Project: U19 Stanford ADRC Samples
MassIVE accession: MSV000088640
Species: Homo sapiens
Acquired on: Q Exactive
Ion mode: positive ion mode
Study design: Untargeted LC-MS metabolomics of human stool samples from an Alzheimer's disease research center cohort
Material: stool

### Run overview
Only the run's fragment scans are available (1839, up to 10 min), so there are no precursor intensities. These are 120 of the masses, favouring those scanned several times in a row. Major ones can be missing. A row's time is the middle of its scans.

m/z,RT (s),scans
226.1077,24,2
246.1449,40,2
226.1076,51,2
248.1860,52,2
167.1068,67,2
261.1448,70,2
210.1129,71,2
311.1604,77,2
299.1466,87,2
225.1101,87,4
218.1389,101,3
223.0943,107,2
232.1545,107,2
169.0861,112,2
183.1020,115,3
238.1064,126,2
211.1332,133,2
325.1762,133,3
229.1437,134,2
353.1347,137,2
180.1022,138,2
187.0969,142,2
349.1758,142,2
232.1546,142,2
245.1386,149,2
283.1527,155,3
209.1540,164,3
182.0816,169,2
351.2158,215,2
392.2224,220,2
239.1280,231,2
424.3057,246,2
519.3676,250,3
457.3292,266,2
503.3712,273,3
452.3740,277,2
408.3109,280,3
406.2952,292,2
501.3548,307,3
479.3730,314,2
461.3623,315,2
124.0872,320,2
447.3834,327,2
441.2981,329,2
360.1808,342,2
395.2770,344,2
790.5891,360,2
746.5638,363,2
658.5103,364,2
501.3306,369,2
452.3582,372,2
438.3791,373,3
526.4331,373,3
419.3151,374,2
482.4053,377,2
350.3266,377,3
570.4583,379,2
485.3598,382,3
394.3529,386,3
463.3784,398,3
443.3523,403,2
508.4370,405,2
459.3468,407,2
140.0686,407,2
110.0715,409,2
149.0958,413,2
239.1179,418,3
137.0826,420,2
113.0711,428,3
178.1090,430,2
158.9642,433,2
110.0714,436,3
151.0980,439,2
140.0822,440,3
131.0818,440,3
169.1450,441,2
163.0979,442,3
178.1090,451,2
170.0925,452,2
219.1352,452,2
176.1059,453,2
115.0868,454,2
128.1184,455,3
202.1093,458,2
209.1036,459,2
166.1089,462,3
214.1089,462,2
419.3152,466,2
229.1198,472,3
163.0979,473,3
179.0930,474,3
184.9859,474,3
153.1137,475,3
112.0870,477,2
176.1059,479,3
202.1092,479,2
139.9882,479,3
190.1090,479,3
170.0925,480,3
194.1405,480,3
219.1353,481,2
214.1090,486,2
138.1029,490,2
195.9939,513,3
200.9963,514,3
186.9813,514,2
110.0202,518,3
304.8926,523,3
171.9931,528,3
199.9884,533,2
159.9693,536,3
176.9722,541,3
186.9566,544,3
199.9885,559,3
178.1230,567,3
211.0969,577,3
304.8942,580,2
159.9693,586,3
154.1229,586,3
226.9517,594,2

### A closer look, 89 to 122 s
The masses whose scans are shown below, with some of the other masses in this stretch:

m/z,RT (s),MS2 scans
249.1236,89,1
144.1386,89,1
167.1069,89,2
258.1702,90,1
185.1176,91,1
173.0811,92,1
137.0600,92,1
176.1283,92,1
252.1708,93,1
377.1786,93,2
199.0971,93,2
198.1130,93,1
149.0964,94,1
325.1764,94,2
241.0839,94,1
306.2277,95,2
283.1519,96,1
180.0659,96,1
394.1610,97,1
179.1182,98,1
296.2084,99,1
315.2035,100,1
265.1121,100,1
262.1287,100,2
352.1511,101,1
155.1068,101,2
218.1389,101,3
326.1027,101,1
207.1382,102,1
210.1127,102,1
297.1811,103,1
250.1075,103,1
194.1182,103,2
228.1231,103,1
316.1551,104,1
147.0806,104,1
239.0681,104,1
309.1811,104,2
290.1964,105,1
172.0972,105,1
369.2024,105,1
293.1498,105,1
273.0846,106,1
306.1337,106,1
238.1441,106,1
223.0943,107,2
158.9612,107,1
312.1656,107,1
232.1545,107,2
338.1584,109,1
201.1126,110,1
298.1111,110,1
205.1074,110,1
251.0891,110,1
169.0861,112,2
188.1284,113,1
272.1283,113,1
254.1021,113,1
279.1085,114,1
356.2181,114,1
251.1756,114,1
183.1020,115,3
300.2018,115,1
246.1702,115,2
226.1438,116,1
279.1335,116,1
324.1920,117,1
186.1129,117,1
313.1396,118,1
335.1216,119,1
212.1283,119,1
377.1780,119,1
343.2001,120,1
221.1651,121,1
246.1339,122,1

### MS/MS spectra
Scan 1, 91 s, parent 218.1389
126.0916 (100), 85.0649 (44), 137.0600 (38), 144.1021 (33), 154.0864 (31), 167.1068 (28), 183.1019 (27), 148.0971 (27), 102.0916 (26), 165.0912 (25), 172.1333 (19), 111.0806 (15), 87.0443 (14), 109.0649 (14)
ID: Composition C10H20NO4+; not identified further.
Peaks:
- 183.1019 = C10H15O3+ (loss of H2O + NH3)
- 172.1333 = C9H18NO2+ (loss of CH2O2)
- 165.0912 = C10H13O2+ (loss of 2 H2O + NH3)
- 154.0864 = C8H12NO2+
- 148.0971 = C6H14NO3+ (loss of C4H6O)
- 144.1021 = C7H14NO2+ (loss of C3H6O2)
- 137.0600 = C8H9O2+
- 126.0916 = C7H12NO+ (loss of C3H8O3)
- 111.0806 = C7H11O+
- 109.0649 = C7H9O+
- 102.0916 = C5H12NO+
- 87.0443 = C4H7O2+
- 85.0649 = C5H9O+

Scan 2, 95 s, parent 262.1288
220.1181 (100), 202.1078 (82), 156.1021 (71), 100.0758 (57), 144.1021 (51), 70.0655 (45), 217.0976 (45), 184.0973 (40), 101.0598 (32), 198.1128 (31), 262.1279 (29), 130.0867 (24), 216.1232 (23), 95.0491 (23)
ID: C11H20NO6+; most likely C11H19NO6 as [M+H]+. No structure assigned.
Peaks:
- 262.1279 = C11H20NO6+ precursor
- 220.1181 = C9H18NO5+ (loss of C2H2O)
- 216.1232 = C10H18NO4+ (loss of CH2O2)
- 202.1078 = C9H16NO4+ (loss of C2H4O2)
- 198.1128 = C10H16NO3+ (loss of CH2O2 + H2O)
- 184.0973 = C9H14NO3+ (loss of C2H6O3)
- 156.1021 = C8H14NO2+
- 144.1021 = C7H14NO2+
- 130.0867 = C6H12NO2+
- 101.0598 = C5H9O2+
- 100.0758 = C5H10NO+
- 95.0491 = C6H7O+
- 70.0655 = C4H8N+

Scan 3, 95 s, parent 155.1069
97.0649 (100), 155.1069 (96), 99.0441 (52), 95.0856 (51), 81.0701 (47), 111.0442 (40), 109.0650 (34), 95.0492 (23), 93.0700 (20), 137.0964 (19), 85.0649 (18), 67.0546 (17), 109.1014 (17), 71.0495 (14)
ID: Composition C9H15O2+; not identified further.
Peaks:
- 155.1069 = C9H15O2+ precursor
- 137.0964 = C9H13O+ (loss of H2O)
- 111.0442 = C6H7O2+ (loss of C3H8)
- 109.1014 = C8H13+ (loss of CH2O2)
- 109.0650 = C7H9O+ (loss of C2H6O)
- 99.0441 = C5H7O2+ (loss of C4H8)
- 97.0649 = C6H9O+ (loss of C3H6O)
- 95.0856 = C7H11+ (loss of C2H4O2)
- 95.0492 = C6H7O+ (loss of C3H8O)
- 93.0700 = C7H9+ (loss of C2H6O2)
- 85.0649 = C5H9O+ (loss of C4H6O)
- 81.0701 = C6H9+ (loss of C3H6O2)
- 71.0495 = C4H7O+ (loss of C5H8O)
- 67.0546 = C5H7+ (loss of C4H8O2)

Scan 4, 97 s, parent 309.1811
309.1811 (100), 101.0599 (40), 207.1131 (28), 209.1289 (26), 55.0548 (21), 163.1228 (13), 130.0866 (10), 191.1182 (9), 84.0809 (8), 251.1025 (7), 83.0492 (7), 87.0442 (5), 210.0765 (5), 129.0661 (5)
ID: Composition C16H25N2O4+; not identified further.
Peaks:
- 309.1811 = C16H25N2O4+ precursor
- 251.1025 = C12H15N2O4+ (loss of C4H10)
- 210.0765 = C10H12NO4+ (loss of C6H13N)
- 209.1289 = C11H17N2O2+
- 207.1131 = C11H15N2O2+
- 191.1182 = C11H15N2O+
- 163.1228 = C10H15N2+
- 130.0866 = C6H12NO2+
- 129.0661 = C5H9N2O2+
- 101.0599 = C5H9O2+
- 87.0442 = C4H7O2+
- 84.0809 = C5H10N+
- 83.0492 = C5H7O+
- 55.0548 = C4H7+

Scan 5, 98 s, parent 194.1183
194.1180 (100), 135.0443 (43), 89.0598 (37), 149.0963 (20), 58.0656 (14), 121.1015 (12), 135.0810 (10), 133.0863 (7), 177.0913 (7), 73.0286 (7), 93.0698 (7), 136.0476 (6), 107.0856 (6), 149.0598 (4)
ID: C11H16NO2+; most likely C11H15NO2 as [M+H]+. No structure assigned.
Peaks:
- 194.1180 = C11H16NO2+ precursor
- 177.0913 = C11H13O2+ (loss of NH3)
- 149.0963 = C10H13O+ (loss of CH3NO)
- 149.0598 = C9H9O2+ (loss of C2H7N)
- 135.0810 = C9H11O+ (loss of C2H5NO)
- 135.0443 = C8H7O2+ (loss of C3H9N)
- 121.1015 = C9H13+ (loss of C2H3NO2)
- 107.0856 = C8H11+ (loss of C3H5NO2)
- 93.0698 = C7H9+
- 73.0286 = C3H5O2+
- 58.0656 = C3H8N+

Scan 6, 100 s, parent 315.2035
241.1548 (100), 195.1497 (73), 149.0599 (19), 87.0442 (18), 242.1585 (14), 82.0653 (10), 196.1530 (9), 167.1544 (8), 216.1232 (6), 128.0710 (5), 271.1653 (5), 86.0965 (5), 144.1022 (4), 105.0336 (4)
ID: Fragments with one fitting formula: 167.1544 C10H19N2+, 128.0710 C6H10NO2+, 87.0442 C4H7O2+, 82.0653 C5H8N+. Formula: undetermined. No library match.

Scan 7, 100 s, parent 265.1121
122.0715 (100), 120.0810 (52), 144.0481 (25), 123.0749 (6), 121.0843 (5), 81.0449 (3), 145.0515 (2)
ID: Composition C12H17N4OS+; not identified further. Class: Diazines.
Peaks:
- 144.0481 = C6H10NOS+
- 122.0715 = C6H8N3+
- 120.0810 = C8H10N+

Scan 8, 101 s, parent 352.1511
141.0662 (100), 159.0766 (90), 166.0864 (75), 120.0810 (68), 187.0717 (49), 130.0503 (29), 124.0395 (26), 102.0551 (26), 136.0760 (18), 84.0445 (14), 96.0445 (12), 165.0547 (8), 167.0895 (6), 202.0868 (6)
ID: [M+H]+ of C16H21N3O6; a weak lead is Gly-Glu-Phe, NCC(=O)NC(CCC(=O)O)C(=O)NC(Cc1ccccc1)C(=O)O or something close to it. Class: Carboxylic acids and derivatives.
Peaks:
- 202.0868 = C12H12NO2+
- 187.0717 = C7H11N2O4+
- 166.0864 = C9H12NO2+
- 165.0547 = C9H9O3+
- 159.0766 = C6H11N2O3+
- 141.0662 = C6H9N2O2+
- 136.0760 = C8H10NO+
- 130.0503 = C5H8NO3+
- 124.0395 = C6H6NO2+
- 120.0810 = C8H10N+
- 102.0551 = C4H8NO2+
- 96.0445 = C5H6NO+
- 84.0445 = C4H6NO+

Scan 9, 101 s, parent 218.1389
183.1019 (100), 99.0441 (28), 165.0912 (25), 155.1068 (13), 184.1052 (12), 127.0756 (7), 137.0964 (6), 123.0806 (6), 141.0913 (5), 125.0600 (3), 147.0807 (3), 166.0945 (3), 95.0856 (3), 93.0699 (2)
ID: C10H20NO4+; most likely C10H16O4 as [M+NH4]+. No structure assigned.
Peaks:
- 183.1019 = C10H15O3+ (loss of H2O + NH3)
- 165.0912 = C10H13O2+ (loss of 2 H2O + NH3)
- 155.1068 = C9H15O2+ (loss of CH5NO2)
- 141.0913 = C8H13O2+ (loss of C2H7NO2)
- 137.0964 = C9H13O+
- 127.0756 = C7H11O2+ (loss of C3H9NO2)
- 123.0806 = C8H11O+
- 99.0441 = C5H7O2+
Structure candidates for C10H16O4 [M+NH4]+, most likely first:
- 6,9-dioxo-decanoic acid, CC(=O)CCC(=O)CCCCC(=O)O: 0.18
- none of these: 0.82

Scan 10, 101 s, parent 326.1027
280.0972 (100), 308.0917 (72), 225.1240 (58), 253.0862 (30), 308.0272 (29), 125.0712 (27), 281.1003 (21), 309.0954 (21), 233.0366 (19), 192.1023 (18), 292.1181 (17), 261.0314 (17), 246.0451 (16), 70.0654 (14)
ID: C18H16NO5+; most likely C18H15NO5 as [M+H]+. No structure assigned.
Peaks:
- 308.0917 = C18H14NO4+ (loss of H2O)
- 280.0972 = C17H14NO3+ (loss of CH2O2)
- 253.0862 = C16H13O3+ (loss of C2H3NO2)
- 70.0654 = C4H8N+

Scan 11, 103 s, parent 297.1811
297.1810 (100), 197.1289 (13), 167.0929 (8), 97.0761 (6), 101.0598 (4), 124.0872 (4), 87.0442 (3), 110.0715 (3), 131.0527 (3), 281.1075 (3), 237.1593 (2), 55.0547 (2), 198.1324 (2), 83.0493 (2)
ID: C15H25N2O4+; most likely C15H24N2O4 as [M+H]+. No structure assigned.
Peaks:
- 297.1810 = C15H25N2O4+ precursor
- 237.1593 = C13H21N2O2+ (loss of C2H4O2)
- 197.1289 = C10H17N2O2+
- 101.0598 = C5H9O2+
- 97.0761 = C5H9N2+
- 87.0442 = C4H7O2+
- 83.0493 = C5H7O+
- 55.0547 = C4H7+

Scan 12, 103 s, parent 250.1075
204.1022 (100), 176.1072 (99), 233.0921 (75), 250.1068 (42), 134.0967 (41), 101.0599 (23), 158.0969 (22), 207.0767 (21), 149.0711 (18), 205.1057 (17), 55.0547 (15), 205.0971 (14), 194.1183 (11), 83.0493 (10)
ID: Composition C13H16NO4+; not identified further. This scan alone may not settle the call.
Peaks:
- 250.1068 = C13H16NO4+ precursor
- 204.1022 = C12H14NO2+ (loss of CH2O2)
- 194.1183 = C11H16NO2+ (loss of C2O2)
- 176.1072 = C11H14NO+ (loss of C2H2O3)
- 158.0969 = C11H12N+ (loss of C2H4O4)
- 134.0967 = C9H12N+
- 101.0599 = C5H9O2+
- 83.0493 = C5H7O+
- 55.0547 = C4H7+

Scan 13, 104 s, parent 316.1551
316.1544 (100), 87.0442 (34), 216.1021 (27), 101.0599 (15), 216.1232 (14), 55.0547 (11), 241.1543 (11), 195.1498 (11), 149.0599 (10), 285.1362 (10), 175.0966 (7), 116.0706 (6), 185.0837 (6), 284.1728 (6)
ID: Composition C18H22NO4+; not identified further.
Peaks:
- 316.1544 = C18H22NO4+ precursor
- 285.1362 = C17H19NO3+•
- 216.1232 = C10H18NO4+
- 216.1021 = C13H14NO2+
- 185.0837 = C12H11NO+•
- 175.0966 = C8H15O4+
- 149.0599 = C9H9O2+
- 116.0706 = C5H10NO2+
- 101.0599 = C5H9O2+
- 87.0442 = C4H7O2+
- 55.0547 = C4H7+

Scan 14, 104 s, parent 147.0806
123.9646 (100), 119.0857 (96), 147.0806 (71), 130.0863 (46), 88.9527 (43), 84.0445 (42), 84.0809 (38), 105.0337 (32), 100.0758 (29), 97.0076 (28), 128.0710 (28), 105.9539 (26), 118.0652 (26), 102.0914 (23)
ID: Mass differences fit CO to 119.0857, C3H6 to 105.0337. Fragments with one fitting formula: 119.0857 C9H11+, 118.0652 C8H8N+, 84.0809 C5H10N+. Formula: undetermined. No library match.

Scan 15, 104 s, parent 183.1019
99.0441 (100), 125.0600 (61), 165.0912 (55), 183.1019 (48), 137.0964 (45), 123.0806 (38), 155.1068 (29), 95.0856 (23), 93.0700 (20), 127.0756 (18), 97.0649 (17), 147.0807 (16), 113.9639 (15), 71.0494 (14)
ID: Composition C10H15O3+; not identified further.
Peaks:
- 183.1019 = C10H15O3+ precursor
- 165.0912 = C10H13O2+ (loss of H2O)
- 155.1068 = C9H15O2+ (loss of CO)
- 147.0807 = C10H11O+ (loss of 2 H2O)
- 137.0964 = C9H13O+ (loss of CH2O2)
- 127.0756 = C7H11O2+ (loss of C3H4O)
- 125.0600 = C7H9O2+ (loss of C3H6O)
- 123.0806 = C8H11O+ (loss of C2H4O2)
- 99.0441 = C5H7O2+ (loss of C5H8O)
- 97.0649 = C6H9O+ (loss of C4H6O2)
- 95.0856 = C7H11+ (loss of C3H4O3)
- 93.0700 = C7H9+ (loss of C3H6O3)
- 71.0494 = C4H7O+

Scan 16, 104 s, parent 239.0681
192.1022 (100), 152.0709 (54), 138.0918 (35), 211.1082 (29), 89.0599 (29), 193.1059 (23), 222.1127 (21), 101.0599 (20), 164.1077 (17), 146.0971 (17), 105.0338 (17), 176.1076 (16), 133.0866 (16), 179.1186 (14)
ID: Appears at about the same time as scan 9, and together they fit one molecule, C10H16O4, as [M+NH4]+ there and [M+K]+ here. Going by this scan only: Composition C13H12NaO3+; not identified further. Another ion of the same compound would help confirm this. Some main peaks are unassigned, so the spectrum may be mixed.

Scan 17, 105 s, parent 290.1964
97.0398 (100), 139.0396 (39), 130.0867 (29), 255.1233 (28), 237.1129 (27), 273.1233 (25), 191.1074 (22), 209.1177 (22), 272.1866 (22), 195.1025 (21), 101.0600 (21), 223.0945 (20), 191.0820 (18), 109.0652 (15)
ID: C14H28NO5+; most likely C14H27NO5 as [M+H]+. No structure assigned.
Peaks:
- 272.1866 = C14H26NO4+ (loss of H2O)
- 209.1177 = C12H17O3+
- 195.1025 = C11H15O3+
- 191.1074 = C12H15O2+
- 139.0396 = C7H7O3+
- 130.0867 = C6H12NO2+
- 109.0652 = C7H9O+
- 101.0600 = C5H9O2+

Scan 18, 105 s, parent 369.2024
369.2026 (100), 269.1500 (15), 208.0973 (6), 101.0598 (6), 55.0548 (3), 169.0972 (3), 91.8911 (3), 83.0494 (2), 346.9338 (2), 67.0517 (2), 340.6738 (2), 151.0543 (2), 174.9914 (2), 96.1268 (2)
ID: Fragments with one fitting formula: 169.0972 C8H13N2O2+, 101.0598 C5H9O2+, 83.0494 C5H7O+, 55.0548 C4H7+. Ranked ion formulas (unconfirmed): C18H29N2O6+, score 0.47. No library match.

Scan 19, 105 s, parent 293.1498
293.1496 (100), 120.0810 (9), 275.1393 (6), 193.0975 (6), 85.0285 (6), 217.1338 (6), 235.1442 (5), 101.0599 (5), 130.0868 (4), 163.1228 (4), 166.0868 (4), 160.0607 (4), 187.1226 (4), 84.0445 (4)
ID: C15H21N2O4+; most likely C15H20N2O4 as [M+H]+. No structure assigned.
Peaks:
- 293.1496 = C15H21N2O4+ precursor
- 275.1393 = C15H19N2O3+ (loss of H2O)
- 235.1442 = C13H19N2O2+ (loss of C2H2O2)
- 217.1338 = C13H17N2O+ (loss of C2H4O3)
- 193.0975 = C10H13N2O2+
- 187.1226 = C12H15N2+
- 166.0868 = C9H12NO2+
- 163.1228 = C10H15N2+
- 160.0607 = C6H10NO4+
- 130.0868 = C6H12NO2+
- 120.0810 = C8H10N+
- 101.0599 = C5H9O2+
- 85.0285 = C4H5O2+
- 84.0445 = C4H6NO+

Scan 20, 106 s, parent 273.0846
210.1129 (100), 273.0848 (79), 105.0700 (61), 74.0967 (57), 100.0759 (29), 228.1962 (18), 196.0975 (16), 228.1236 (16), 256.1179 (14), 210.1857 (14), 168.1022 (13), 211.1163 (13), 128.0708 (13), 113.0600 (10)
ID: Composition C12H14N2NaO4+; not identified further. Another ion of the same compound would help confirm this.

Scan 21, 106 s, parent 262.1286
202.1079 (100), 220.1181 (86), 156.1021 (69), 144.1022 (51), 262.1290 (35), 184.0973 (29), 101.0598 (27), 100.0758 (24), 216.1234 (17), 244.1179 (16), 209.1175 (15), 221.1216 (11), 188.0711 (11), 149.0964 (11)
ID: C11H20NO6+; most likely C11H19NO6 as [M+H]+. No structure assigned. Class: Carboxylic acids and derivatives.
Peaks:
- 262.1290 = C11H20NO6+ precursor
- 244.1179 = C11H18NO5+ (loss of H2O)
- 220.1181 = C9H18NO5+ (loss of C2H2O)
- 216.1234 = C10H18NO4+ (loss of CH2O2)
- 202.1079 = C9H16NO4+ (loss of C2H4O2)
- 184.0973 = C9H14NO3+ (loss of C2H6O3)
- 156.1021 = C8H14NO2+
- 149.0964 = C10H13O+
- 144.1022 = C7H14NO2+
- 101.0598 = C5H9O2+
- 100.0758 = C5H10NO+

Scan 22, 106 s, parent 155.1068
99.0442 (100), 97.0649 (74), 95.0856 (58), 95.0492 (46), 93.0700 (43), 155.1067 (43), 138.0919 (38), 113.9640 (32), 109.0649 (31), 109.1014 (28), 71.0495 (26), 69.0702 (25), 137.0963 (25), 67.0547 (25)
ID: Composition C9H15O2+; not identified further. Possibly formed in the source.
Peaks:
- 155.1067 = C9H15O2+ precursor
- 137.0963 = C9H13O+ (loss of H2O)
- 109.1014 = C8H13+ (loss of CH2O2)
- 109.0649 = C7H9O+ (loss of C2H6O)
- 99.0442 = C5H7O2+ (loss of C4H8)
- 97.0649 = C6H9O+ (loss of C3H6O)
- 95.0856 = C7H11+ (loss of C2H4O2)
- 95.0492 = C6H7O+ (loss of C3H8O)
- 93.0700 = C7H9+ (loss of C2H6O2)
- 71.0495 = C4H7O+ (loss of C5H8O)
- 69.0702 = C5H9+ (loss of C4H6O2)
- 67.0547 = C5H7+ (loss of C4H8O2)

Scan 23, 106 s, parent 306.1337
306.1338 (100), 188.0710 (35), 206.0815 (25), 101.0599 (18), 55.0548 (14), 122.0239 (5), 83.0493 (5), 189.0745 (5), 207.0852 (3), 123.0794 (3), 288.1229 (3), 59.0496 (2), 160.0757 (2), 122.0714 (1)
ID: Tentative composition C16H20NO5+.
Peaks:
- 306.1338 = C16H20NO5+ precursor
- 288.1229 = C16H18NO4+ (loss of H2O)
- 206.0815 = C11H12NO3+
- 188.0710 = C11H10NO2+
- 160.0757 = C10H10NO+
- 122.0239 = C6H4NO2+
- 101.0599 = C5H9O2+
- 83.0493 = C5H7O+
- 59.0496 = C3H7O+
- 55.0548 = C4H7+

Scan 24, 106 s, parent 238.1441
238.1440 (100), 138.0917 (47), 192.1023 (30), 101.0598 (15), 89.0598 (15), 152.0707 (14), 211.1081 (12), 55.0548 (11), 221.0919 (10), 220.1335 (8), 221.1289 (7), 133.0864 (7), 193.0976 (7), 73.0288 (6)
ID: Tentative composition C13H20NO3+.
Peaks:
- 238.1440 = C13H20NO3+ precursor
- 220.1335 = C13H18NO2+ (loss of H2O)
- 192.1023 = C11H14NO2+ (loss of C2H6O)
- 152.0707 = C8H10NO2+ (loss of C5H10O)
- 138.0917 = C8H12NO+
- 101.0598 = C5H9O2+
- 73.0288 = C3H5O2+
- 55.0548 = C4H7+

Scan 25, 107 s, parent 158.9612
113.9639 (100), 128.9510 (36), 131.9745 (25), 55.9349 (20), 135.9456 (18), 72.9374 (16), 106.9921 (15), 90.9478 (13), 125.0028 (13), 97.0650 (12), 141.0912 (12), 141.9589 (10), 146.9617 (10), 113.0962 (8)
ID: Reads as inorganic or metal-containing ion.

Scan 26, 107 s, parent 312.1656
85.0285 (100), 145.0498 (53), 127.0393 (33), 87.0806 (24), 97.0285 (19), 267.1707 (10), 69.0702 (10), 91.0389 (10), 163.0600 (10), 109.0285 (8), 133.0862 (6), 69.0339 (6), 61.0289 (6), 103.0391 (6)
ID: C12H26NO8+; most likely C12H22O8 as [M+NH4]+. No structure assigned.
Peaks:
- 163.0600 = C6H11O5+
- 145.0498 = C6H9O4+
- 133.0862 = C6H13O3+
- 127.0393 = C6H7O3+
- 109.0285 = C6H5O2+
- 103.0391 = C4H7O3+
- 97.0285 = C5H5O2+
- 91.0389 = C3H7O3+
- 87.0806 = C5H11O+
- 85.0285 = C4H5O2+
- 69.0702 = C5H9+
- 69.0339 = C4H5O+
- 61.0289 = C2H5O2+

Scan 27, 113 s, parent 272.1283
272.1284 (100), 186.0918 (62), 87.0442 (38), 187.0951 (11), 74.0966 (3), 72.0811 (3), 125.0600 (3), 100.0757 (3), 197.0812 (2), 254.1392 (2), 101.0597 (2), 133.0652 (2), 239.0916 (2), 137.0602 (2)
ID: Composition C16H18NO3+; not identified further.
Peaks:
- 272.1284 = C16H18NO3+ precursor
- 186.0918 = C12H12NO+ (loss of C4H6O2)
- 125.0600 = C7H9O2+
- 100.0757 = C5H10NO+
- 87.0442 = C4H7O2+
- 74.0966 = C4H12N+
- 72.0811 = C4H10N+

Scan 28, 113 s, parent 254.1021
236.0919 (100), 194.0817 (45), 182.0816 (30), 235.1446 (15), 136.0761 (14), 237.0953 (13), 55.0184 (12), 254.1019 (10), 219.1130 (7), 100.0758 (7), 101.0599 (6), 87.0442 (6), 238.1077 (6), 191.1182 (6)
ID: C12H16NO5+; most likely C12H15NO5 as [M+H]+. No structure assigned.
Peaks:
- 254.1019 = C12H16NO5+ precursor
- 236.0919 = C12H14NO4+ (loss of H2O)
- 194.0817 = C10H12NO3+ (loss of C2H4O2)
- 182.0816 = C9H12NO3+ (loss of C3H4O2)
- 136.0761 = C8H10NO+
- 101.0599 = C5H9O2+
- 100.0758 = C5H10NO+
- 87.0442 = C4H7O2+
- 55.0184 = C3H3O+
Structure candidates for C12H15NO5 [M+H]+, most likely first:
- CC12C(=O)N(CCC(=O)O)C(=O)C1C1CCC2O1 (in silico): 0.08
- O=C(O)CCN1C(=O)C2C3CC4C(OC1C42)C3O: 0.05
- O=C(O)CCC1C=CC2CCC(C(=O)O)N2C1=O: 0.05
- O=C(O)CCCN1C(=O)C2C3CCC(O3)C2C1=O: 0.03
- none of these: 0.79

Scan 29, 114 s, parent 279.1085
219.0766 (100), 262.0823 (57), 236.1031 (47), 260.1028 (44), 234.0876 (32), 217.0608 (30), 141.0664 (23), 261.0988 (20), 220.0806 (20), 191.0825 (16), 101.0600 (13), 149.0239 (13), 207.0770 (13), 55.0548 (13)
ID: Composition C12H15N4O4+; not identified further.
Peaks:
- 262.0823 = C12H12N3O4+ (loss of NH3)
- 261.0988 = C12H13N4O3+ (loss of H2O)
- 236.1031 = C11H14N3O3+ (loss of HNCO)
- 234.0876 = C11H12N3O3+ (loss of CH3NO)
- 219.0766 = C11H11N2O3+ (loss of CH4N2O)
- 217.0608 = C11H9N2O3+ (loss of CH6N2O)
- 207.0770 = C10H11N2O3+ (loss of C2H4N2O)
- 191.0825 = C10H11N2O2+ (loss of C2H4N2O2)
- 149.0239 = C8H5O3+
- 141.0664 = C6H9N2O2+
- 101.0600 = C5H9O2+
- 55.0548 = C4H7+

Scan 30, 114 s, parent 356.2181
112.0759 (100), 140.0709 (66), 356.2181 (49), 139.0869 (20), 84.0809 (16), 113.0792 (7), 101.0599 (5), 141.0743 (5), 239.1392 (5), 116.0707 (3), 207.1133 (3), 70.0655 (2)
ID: C17H30N3O5+; most likely C17H29N3O5 as [M+H]+. No structure assigned.
Peaks:
- 356.2181 = C17H30N3O5+ precursor
- 239.1392 = C12H19N2O3+
- 140.0709 = C7H10NO2+
- 139.0869 = C7H11N2O+
- 112.0759 = C6H10NO+
- 101.0599 = C5H9O2+
- 84.0809 = C5H10N+

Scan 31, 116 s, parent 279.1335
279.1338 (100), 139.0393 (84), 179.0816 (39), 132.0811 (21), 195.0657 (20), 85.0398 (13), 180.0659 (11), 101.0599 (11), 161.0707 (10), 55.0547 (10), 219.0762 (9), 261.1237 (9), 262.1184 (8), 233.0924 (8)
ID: Composition C14H19N2O4+; not identified further. This scan alone may not settle the call.
Peaks:
- 279.1338 = C14H19N2O4+ precursor
- 261.1237 = C14H17N2O3+ (loss of H2O)
- 233.0924 = C12H13N2O3+ (loss of C2H6O)
- 219.0762 = C11H11N2O3+ (loss of C3H8O)
- 195.0657 = C10H11O4+ (loss of C4H8N2)
- 180.0659 = C9H10NO3+ (loss of C5H9NO)
- 179.0816 = C9H11N2O2+
- 161.0707 = C9H9N2O+
- 139.0393 = C7H7O3+
- 132.0811 = C9H10N+
- 101.0599 = C5H9O2+
- 85.0398 = C3H5N2O+
- 55.0547 = C4H7+

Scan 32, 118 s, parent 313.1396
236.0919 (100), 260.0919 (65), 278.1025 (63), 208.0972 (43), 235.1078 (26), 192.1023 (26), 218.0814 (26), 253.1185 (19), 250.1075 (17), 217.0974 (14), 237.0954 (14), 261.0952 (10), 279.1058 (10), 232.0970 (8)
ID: C14H21N2O6+; most likely C14H20N2O6 as [M+H]+. No structure assigned.
Peaks:
- 278.1025 = C14H16NO5+ (loss of H2O + NH3)
- 260.0919 = C14H14NO4+ (loss of 2 H2O + NH3)
- 253.1185 = C12H17N2O4+ (loss of C2H4O2)
- 250.1075 = C13H16NO4+ (loss of CH5NO2)
- 236.0919 = C12H14NO4+ (loss of C2H7NO2)
- 235.1078 = C12H15N2O3+ (loss of C2H6O3)
- 232.0970 = C13H14NO3+
- 218.0814 = C12H12NO3+
- 217.0974 = C12H13N2O2+
- 208.0972 = C11H14NO3+
- 192.1023 = C11H14NO2+

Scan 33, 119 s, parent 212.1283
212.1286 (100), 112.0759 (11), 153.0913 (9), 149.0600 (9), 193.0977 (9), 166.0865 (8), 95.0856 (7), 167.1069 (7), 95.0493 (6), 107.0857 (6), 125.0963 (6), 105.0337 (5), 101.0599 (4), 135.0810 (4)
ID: Composition C11H18NO3+; not identified further.
Peaks:
- 212.1286 = C11H18NO3+ precursor
- 167.1069 = C10H15O2+ (loss of CH3NO)
- 166.0865 = C9H12NO2+ (loss of C2H6O)
- 153.0913 = C9H13O2+ (loss of C2H5NO)
- 149.0600 = C9H9O2+
- 135.0810 = C9H11O+ (loss of C2H7NO2)
- 125.0963 = C8H13O+ (loss of C3H5NO2)
- 112.0759 = C6H10NO+
- 107.0857 = C8H11+
- 105.0337 = C7H5O+
- 101.0599 = C5H9O2+
- 95.0856 = C7H11+
- 95.0493 = C6H7O+

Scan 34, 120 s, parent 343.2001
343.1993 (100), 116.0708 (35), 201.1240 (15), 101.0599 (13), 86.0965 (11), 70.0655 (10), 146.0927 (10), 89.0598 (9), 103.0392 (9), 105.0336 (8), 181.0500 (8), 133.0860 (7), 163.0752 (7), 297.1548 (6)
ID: Fragments with one fitting formula: 133.0860 C6H13O3+, 116.0708 C5H10NO2+, 103.0392 C4H7O3+, 101.0599 C5H9O2+, 89.0598 C4H9O2+, 86.0965 C5H12N+, 70.0655 C4H8N+. Formula: undetermined. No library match.

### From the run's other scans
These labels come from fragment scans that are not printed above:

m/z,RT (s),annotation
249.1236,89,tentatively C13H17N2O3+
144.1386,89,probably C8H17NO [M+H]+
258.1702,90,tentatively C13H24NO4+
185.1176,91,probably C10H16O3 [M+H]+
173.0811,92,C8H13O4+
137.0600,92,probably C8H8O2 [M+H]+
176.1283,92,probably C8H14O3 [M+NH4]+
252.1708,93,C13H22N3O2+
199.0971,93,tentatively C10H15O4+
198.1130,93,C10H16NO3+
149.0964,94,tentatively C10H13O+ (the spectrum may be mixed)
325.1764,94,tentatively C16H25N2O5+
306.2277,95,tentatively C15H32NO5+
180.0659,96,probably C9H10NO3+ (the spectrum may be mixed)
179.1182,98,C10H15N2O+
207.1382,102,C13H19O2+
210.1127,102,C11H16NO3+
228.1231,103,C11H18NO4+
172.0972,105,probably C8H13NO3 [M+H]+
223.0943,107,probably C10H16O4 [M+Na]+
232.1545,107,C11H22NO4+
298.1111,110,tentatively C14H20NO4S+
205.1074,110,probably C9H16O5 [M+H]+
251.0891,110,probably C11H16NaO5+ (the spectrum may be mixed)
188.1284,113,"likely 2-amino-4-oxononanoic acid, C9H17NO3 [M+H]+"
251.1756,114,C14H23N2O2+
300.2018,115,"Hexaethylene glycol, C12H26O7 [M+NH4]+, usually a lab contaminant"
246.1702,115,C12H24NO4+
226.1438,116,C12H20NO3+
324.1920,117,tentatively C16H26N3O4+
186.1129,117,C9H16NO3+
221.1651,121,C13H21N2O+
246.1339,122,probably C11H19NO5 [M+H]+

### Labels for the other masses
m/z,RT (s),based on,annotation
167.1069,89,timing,probably [M+H-H2O]+ of the molecule that gives 185.1176 (C10H16O3)
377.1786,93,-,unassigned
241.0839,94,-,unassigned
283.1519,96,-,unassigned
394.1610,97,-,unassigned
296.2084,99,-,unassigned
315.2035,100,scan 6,unassigned
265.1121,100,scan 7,C12H17N4OS+
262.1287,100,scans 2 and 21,probably C11H19NO6 [M+H]+
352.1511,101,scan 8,"tentatively Gly-Glu-Phe or an isomer, C16H21N3O6 [M+H]+"
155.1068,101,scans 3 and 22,C9H15O2+
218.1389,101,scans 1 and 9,probably C10H16O4 [M+NH4]+
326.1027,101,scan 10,probably C18H15NO5 [M+H]+
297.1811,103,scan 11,probably C15H24N2O4 [M+H]+
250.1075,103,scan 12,probably C13H16NO4+
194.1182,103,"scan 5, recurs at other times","probably C11H15NO2 [M+H]+ (perhaps background, or a peak's tail)"
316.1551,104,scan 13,C18H22NO4+
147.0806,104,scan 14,unassigned
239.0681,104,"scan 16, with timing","probably C13H12NaO3+ (the spectrum may be mixed), though it may just be [M+K]+ of the molecule that gives 218.1389 (C10H16O4)"
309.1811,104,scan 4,C16H25N2O4+
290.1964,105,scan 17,probably C14H27NO5 [M+H]+
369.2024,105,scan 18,unassigned
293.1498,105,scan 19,probably C15H20N2O4 [M+H]+
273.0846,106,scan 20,probably C12H14N2NaO4+
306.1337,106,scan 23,tentatively C16H20NO5+
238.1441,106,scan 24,tentatively C13H20NO3+
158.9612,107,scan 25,probably an inorganic or metal-containing ion
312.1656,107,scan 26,probably C12H22O8 [M+NH4]+
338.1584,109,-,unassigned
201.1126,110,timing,probably [M+H]+ of the molecule that gives 223.0943 (C10H16O4)
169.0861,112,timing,probably [M+H-2H2O]+ of the molecule that gives 205.1074 (C9H16O5)
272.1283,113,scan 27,C16H18NO3+
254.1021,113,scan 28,probably C12H15NO5 [M+H]+
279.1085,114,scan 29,C12H15N4O4+
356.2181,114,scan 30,probably C17H29N3O5 [M+H]+
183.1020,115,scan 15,C10H15O3+
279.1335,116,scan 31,probably C14H19N2O4+
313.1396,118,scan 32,probably C14H20N2O6 [M+H]+
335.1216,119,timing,probably [M+Na]+ of the molecule that gives 313.1396 (C14H20N2O6)
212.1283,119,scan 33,C11H18NO3+
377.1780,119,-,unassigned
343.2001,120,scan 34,unassigned

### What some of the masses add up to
- At 91 s, 2 masses probably come from one molecule, C10H16O3: 185.1176 [M+H]+ and 167.1069 [M+H-H2O]+.
- At 107 s, 2 masses probably come from one molecule, C10H16O4: 223.0943 [M+Na]+ and 201.1126 [M+H]+.
- At 110 s, 2 masses probably come from one molecule, C9H16O5: 205.1074 [M+H]+ and 169.0861 [M+H-2H2O]+.
- At 118 s, 2 masses probably come from one molecule, C14H20N2O6: 313.1396 [M+H]+ and 335.1216 [M+Na]+.